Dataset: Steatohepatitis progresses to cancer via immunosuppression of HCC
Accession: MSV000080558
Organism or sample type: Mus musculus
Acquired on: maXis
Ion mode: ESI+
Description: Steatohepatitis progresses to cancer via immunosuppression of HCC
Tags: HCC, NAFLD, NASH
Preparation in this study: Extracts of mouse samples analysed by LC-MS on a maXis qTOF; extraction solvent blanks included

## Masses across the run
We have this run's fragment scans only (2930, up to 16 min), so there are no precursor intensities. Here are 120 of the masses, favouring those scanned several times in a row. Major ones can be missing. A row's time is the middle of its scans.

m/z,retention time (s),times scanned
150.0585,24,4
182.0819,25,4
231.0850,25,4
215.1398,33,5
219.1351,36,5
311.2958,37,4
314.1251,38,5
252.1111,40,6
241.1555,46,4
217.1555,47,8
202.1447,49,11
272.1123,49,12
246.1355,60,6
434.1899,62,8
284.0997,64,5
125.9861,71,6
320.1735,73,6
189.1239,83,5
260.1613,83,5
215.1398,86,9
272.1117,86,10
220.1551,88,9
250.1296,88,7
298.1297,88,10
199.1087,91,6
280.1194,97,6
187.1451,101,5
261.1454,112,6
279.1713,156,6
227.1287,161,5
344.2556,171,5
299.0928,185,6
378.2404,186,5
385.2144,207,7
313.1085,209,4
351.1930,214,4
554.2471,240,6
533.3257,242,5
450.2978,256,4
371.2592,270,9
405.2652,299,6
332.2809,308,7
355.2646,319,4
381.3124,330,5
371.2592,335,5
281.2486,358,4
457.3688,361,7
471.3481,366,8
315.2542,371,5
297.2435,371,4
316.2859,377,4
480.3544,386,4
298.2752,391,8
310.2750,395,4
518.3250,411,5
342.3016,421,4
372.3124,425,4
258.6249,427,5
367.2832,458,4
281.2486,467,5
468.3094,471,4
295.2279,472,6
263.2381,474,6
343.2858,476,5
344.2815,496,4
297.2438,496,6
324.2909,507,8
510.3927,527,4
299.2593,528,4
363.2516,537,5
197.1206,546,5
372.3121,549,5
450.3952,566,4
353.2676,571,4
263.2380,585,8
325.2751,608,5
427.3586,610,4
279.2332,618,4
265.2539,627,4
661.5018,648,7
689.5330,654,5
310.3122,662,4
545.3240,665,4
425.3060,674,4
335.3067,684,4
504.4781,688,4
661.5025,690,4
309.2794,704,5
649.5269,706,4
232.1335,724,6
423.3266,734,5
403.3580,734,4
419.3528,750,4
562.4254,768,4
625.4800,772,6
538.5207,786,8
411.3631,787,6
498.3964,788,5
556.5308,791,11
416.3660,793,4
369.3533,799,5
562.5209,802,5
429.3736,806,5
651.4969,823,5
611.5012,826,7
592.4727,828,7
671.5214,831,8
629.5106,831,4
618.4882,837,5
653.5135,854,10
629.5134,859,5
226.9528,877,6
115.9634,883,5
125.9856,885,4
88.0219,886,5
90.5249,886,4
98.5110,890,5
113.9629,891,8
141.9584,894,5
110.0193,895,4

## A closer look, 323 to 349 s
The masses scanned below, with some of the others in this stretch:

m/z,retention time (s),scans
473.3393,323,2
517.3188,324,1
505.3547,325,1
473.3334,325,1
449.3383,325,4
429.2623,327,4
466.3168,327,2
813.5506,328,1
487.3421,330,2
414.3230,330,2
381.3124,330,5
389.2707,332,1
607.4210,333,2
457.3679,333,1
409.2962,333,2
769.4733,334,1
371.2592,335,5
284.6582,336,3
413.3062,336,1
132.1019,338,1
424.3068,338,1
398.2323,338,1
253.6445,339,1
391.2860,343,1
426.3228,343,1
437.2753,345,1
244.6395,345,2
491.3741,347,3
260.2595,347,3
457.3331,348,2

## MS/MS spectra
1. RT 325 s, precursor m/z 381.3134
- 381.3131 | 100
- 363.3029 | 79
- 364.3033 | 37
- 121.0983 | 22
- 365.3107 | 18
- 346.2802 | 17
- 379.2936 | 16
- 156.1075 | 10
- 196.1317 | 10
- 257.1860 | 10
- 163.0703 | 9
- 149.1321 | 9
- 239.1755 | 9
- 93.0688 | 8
The ion is C22H41N2O3+. A better scan would help confirm this.

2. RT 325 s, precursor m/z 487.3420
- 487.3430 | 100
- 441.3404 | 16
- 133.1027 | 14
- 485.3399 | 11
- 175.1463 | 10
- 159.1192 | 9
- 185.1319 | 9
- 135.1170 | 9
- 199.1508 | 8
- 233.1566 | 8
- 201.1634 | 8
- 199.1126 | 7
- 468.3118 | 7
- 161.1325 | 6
Best ion formula, uncertain: C30H47O5+.

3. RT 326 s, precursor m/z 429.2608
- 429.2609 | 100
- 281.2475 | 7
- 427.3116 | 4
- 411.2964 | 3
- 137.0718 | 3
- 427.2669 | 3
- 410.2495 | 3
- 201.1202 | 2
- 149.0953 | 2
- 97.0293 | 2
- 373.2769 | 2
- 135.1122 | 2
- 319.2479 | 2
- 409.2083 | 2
Best ion formula, uncertain: C24H38NaO5+. A better scan would help confirm this.

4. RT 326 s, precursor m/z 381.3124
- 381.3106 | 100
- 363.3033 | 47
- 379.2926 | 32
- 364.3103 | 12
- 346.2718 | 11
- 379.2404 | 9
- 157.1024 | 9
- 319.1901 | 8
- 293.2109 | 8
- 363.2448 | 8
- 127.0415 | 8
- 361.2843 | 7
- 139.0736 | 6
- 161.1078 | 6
Best ion formula, uncertain: C22H41N2O3+. A better scan would help confirm this.

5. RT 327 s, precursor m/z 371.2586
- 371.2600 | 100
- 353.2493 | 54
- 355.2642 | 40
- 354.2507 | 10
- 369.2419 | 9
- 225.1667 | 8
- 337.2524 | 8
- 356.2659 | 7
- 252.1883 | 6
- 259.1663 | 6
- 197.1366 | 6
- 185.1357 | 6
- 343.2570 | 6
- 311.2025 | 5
The ion is C24H35O3+. A better scan would help confirm this.

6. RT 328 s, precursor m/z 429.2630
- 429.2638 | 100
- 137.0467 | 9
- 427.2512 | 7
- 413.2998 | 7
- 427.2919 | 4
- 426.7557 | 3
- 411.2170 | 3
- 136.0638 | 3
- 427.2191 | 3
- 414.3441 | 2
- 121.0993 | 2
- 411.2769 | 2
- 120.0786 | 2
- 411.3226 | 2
The ion is C24H38NaO5+. This ion alone may not settle the call.

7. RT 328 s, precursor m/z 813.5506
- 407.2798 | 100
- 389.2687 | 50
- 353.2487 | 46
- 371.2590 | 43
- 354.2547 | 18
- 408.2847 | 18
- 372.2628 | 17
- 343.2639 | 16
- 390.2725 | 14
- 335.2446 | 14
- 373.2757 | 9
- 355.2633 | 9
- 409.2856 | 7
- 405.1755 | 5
The ion is C48H77O10+. Confidence 1.00.
Annotated peaks:
m/z 407.2798 C24H39O5+
m/z 405.1755 C18H29O10+
m/z 389.2687 C24H37O4+
m/z 371.2590 C24H35O3+
m/z 355.2633 C24H35O2+
m/z 353.2487 C24H33O2+
m/z 343.2639 C23H35O2+
m/z 335.2446 C17H35O6+

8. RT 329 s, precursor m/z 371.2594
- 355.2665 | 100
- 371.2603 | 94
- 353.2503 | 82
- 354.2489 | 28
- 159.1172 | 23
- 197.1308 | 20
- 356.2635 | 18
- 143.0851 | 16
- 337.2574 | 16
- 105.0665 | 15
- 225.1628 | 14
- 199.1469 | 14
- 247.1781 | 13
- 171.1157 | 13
Best ion formula, uncertain: C24H35O3+.

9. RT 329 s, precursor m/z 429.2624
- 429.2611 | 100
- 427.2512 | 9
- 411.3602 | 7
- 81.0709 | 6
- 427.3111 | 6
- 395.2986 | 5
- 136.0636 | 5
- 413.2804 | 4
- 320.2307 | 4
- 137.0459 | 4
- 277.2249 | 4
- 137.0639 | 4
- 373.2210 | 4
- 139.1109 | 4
Best ion formula, uncertain: C24H38NaO5+. A better scan would help confirm this.

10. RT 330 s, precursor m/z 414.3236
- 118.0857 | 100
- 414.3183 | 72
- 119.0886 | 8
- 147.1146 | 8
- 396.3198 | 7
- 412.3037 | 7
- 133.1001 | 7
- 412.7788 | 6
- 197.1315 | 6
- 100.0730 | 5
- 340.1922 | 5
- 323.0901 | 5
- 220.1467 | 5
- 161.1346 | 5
Likely formula C23H43NO5 ([M+H]+, ion C23H44NO5+). Confidence 0.76.
Structure candidates for C23H43NO5 [M+H]+, most likely first:
18-[[(1S)-1-carboxybutyl]amino]-18-oxooctadecanoic acid, CCCC(NC(=O)CCCCCCCCCCCCCCCCC(=O)O)C(=O)O, p=14%
CC(C)C(NC(=O)CCCCCCCCCCCCCCCCC(=O)O)C(=O)O (in silico), p=5%
not listed, p=81%
Annotated peaks:
m/z 414.3183 precursor
m/z 197.1315 C15H17+
m/z 133.1001 C10H13+
m/z 118.0857 C5H12NO2+

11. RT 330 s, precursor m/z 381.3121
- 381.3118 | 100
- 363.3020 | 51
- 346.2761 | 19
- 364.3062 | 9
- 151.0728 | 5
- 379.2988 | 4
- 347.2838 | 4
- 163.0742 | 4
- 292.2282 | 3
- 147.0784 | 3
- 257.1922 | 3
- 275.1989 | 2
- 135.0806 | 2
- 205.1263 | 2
Best ion formula, uncertain: C22H41N2O3+. A better scan would help confirm this. Confidence 0.81.
Annotated peaks:
m/z 381.3118 precursor
m/z 363.3020 C22H39N2O2+ (H2O lost)
m/z 292.2282 C18H30NO2+ (C4H11NO lost)
m/z 135.0806 C9H11O+

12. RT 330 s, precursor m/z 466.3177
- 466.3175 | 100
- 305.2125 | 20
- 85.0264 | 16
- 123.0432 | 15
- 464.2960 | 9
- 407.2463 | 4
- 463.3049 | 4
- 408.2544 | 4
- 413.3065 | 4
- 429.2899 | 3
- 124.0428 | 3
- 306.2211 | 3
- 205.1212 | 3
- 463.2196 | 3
Best ion formula, uncertain: C26H44NO6+.

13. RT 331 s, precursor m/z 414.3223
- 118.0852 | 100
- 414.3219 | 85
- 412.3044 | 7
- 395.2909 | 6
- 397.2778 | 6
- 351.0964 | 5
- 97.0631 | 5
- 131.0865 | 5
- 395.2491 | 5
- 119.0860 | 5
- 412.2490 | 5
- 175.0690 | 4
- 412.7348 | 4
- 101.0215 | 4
Best ion formula, uncertain: C23H44NO5+. Confidence 0.81.
Structure candidates for C23H43NO5 [M+H]+, most likely first:
18-[[(1S)-1-carboxybutyl]amino]-18-oxooctadecanoic acid, CCCC(NC(=O)CCCCCCCCCCCCCCCCC(=O)O)C(=O)O, p=13%
CC(C)C(NC(=O)CCCCCCCCCCCCCCCCC(=O)O)C(=O)O (in silico), p=4%
not listed, p=83%
Annotated peaks:
m/z 414.3219 precursor
m/z 118.0852 C5H12NO2+

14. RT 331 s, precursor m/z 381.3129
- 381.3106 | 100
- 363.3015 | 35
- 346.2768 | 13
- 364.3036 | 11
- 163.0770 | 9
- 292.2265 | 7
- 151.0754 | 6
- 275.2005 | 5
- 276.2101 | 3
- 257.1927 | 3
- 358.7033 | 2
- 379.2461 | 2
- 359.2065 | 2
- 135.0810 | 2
Best ion formula, uncertain: C22H41N2O3+. A better scan would help confirm this. Confidence 0.85.
Annotated peaks:
m/z 381.3106 precursor
m/z 363.3015 C22H39N2O2+ (H2O lost)
m/z 292.2265 C18H30NO2+ (C4H11NO lost)
m/z 151.0754 C9H11O2+
m/z 135.0810 C9H11O+

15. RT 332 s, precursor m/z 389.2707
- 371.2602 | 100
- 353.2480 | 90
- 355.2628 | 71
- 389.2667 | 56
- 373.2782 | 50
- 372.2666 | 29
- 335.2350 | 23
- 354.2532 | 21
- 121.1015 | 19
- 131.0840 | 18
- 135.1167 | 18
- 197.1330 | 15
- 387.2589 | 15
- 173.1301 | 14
The ion is C24H37O4+.

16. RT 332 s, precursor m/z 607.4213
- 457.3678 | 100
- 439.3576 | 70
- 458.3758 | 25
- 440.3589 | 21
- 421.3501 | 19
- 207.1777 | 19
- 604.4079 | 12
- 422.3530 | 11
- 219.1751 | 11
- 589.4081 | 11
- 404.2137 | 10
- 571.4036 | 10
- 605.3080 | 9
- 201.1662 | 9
Likely formula C35H58O8 ([M+H]+, ion C35H59O8+). Confidence 0.90.
Annotated peaks:
m/z 589.4081 C35H57O7+ (H2O lost)
m/z 458.3758 C30H50O3+•
m/z 457.3678 C30H49O3+
m/z 439.3576 C30H47O2+
m/z 422.3530 C30H46O+•
m/z 421.3501 C23H49O6+
m/z 219.1751 C15H23O+

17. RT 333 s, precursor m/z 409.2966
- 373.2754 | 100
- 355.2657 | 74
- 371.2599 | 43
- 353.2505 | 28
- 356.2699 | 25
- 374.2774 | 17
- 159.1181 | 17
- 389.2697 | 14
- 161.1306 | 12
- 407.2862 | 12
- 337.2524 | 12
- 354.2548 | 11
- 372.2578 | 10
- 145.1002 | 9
The ion is C24H41O5+. A better scan would help confirm this.

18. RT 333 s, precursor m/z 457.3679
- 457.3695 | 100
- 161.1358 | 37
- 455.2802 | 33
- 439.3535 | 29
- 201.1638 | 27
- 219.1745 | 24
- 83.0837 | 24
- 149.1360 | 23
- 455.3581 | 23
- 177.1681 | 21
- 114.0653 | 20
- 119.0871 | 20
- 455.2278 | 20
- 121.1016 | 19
Best ion formula, uncertain: C30H49O3+. Much of the strong signal is not assigned to this ion.

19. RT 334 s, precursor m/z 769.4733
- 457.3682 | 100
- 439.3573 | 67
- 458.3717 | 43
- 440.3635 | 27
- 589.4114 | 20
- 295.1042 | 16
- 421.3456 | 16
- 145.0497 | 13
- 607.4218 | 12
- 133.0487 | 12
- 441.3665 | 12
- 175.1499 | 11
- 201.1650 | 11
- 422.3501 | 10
Best ion formula, uncertain: C41H69O13+. Confidence 0.69.
Annotated peaks:
m/z 607.4218 C35H59O8+
m/z 589.4114 C35H57O7+
m/z 457.3682 C30H49O3+
m/z 439.3573 C30H47O2+
m/z 421.3456 C30H45O+
m/z 145.0497 C6H9O4+
m/z 133.0487 C5H9O4+

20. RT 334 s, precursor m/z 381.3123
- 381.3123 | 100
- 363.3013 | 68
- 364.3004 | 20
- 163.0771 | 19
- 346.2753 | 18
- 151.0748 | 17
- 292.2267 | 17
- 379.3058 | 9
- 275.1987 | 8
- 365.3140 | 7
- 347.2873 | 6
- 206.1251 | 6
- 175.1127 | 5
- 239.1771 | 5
Best ion formula, uncertain: C22H41N2O3+. Confidence 0.82.
Annotated peaks:
m/z 363.3013 C22H39N2O2+ (H2O lost)
m/z 346.2753 C22H36NO2+ (H2O + NH3 lost)
m/z 292.2267 C18H30NO2+ (C4H11NO lost)
m/z 151.0748 C9H11O2+

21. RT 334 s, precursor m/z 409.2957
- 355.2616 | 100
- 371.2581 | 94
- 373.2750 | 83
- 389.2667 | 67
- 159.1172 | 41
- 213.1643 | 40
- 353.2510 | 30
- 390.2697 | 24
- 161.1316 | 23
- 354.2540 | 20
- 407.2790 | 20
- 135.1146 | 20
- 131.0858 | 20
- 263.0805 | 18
Likely Muricholic acid, CC(CCC(=O)O)C1CCC2C3C(O)C(O)C4CC(O)CCC4(C)C3CCC12C or a close isomer (C24H40O5, [M+H]+).

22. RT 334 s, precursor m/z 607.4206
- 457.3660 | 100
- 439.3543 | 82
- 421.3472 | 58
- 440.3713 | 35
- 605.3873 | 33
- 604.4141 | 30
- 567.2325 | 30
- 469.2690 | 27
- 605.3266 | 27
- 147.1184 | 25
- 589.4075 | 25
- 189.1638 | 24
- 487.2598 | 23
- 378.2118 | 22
Best ion formula, uncertain: C35H59O8+.

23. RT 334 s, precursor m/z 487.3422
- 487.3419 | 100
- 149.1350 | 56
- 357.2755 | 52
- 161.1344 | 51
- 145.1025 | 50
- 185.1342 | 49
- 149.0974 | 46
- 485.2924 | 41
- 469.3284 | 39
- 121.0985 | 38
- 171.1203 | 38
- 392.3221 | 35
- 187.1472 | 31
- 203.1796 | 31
The ion is C30H47O5+.

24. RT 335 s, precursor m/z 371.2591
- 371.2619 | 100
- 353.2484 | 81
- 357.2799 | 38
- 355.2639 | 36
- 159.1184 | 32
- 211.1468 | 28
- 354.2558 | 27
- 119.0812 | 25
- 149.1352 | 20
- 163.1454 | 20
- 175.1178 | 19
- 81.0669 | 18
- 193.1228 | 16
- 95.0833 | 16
Mass differences fit H2O to 353.2484. Fragments with one fitting formula: 119.0812 C4H11N2O2+.

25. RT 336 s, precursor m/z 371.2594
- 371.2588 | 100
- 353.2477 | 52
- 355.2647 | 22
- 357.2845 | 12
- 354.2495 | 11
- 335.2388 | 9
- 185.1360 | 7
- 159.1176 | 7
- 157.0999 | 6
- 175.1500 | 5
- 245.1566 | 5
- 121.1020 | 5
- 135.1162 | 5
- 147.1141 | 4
The ion is C24H35O3+.

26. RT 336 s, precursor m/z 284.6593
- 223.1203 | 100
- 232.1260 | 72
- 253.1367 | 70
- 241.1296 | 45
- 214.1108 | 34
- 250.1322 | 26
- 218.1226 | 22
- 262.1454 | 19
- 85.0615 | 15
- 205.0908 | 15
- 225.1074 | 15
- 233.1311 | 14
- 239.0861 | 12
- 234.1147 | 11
Unassigned.

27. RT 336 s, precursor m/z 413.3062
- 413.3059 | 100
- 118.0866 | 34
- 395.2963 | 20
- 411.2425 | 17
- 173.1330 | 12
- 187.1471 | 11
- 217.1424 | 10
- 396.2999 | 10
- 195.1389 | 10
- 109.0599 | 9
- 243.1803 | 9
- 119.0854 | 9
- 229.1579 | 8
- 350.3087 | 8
Likely formula C27H40O3 ([M+H]+, ion C27H41O3+).

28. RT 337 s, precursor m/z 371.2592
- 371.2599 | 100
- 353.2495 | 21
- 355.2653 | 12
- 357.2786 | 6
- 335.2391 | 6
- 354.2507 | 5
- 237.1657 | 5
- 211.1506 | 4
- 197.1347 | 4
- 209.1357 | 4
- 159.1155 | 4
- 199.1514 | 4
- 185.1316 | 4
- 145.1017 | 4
The ion is C24H35O3+. A better scan would help confirm this.

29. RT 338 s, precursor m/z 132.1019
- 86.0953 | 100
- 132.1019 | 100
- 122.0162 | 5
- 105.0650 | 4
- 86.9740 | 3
The ion is C6H14NO2+. Possibly formed in the source.

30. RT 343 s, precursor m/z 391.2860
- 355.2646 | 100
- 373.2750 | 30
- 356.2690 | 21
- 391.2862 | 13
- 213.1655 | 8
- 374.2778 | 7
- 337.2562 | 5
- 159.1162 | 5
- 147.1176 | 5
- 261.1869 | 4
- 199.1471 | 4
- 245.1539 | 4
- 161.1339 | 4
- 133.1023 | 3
Level 2: cholic acid | C24H40O5 | [M+H-H2O]+ | CC(CCC(=O)O)C1CCC2C3C(O)CC4CC(O)CCC4(C)C3CC(O)C12C Ambiguous: CC(CCC(=O)O)C1CCC2(O)C3C(O)CC4CC(O)CCC4(C)C3CCC12C fits too.
Annotated peaks:
m/z 391.2862 precursor
m/z 373.2750 C24H37O3+ (H2O lost)
m/z 355.2646 C24H35O2+ (2 H2O lost)
m/z 245.1539 C16H21O2+
m/z 199.1471 C15H19+
m/z 159.1162 C12H15+
m/z 147.1176 C11H15+

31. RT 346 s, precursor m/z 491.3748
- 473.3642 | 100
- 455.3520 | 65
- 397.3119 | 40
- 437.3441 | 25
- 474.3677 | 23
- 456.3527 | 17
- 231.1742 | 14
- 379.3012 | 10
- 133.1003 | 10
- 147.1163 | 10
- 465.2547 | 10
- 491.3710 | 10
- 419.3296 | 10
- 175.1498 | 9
The ion is C30H51O5+. Confidence 1.00.
Annotated peaks:
m/z 491.3710 precursor
m/z 473.3642 C30H49O4+ (H2O lost)
m/z 455.3520 C30H47O3+ (2 H2O lost)
m/z 419.3296 C30H43O+
m/z 397.3119 C27H41O2+
m/z 379.3012 C27H39O+
m/z 231.1742 C16H23O+
m/z 147.1163 C11H15+
m/z 133.1003 C10H13+

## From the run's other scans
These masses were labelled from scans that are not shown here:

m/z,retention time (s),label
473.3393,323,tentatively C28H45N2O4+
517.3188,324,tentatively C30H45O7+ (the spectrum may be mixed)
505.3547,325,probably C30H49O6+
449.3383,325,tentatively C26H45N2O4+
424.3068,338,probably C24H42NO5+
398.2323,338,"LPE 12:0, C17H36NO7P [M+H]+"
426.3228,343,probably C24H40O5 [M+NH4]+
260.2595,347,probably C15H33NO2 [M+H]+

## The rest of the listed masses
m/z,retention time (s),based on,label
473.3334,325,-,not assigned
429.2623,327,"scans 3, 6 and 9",tentatively C24H38NaO5+
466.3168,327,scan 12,tentatively C26H44NO6+
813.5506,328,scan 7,C48H77O10+
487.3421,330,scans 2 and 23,tentatively C30H47O5+
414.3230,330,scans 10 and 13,probably C23H43NO5 [M+H]+
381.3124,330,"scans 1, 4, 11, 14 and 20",probably C22H41N2O3+
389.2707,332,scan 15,probably C24H37O4+
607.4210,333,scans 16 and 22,probably C35H58O8 [M+H]+
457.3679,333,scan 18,tentatively C30H49O3+ (the spectrum may be mixed)
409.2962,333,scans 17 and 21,"likely Muricholic acid or an isomer, C24H40O5 [M+H]+"
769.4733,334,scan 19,tentatively C41H69O13+
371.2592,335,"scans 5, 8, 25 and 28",probably C24H35O3+
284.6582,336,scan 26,not assigned
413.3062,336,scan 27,probably C27H40O3 [M+H]+
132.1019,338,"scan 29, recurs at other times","probably C6H14NO2+ (perhaps background, or a peak's tail)"
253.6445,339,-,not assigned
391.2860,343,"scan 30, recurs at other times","putatively cholic acid or an isomer, C24H40O5 [M+H-H2O]+ (perhaps background, or a peak's tail)"
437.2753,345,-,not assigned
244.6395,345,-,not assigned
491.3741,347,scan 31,C30H51O5+
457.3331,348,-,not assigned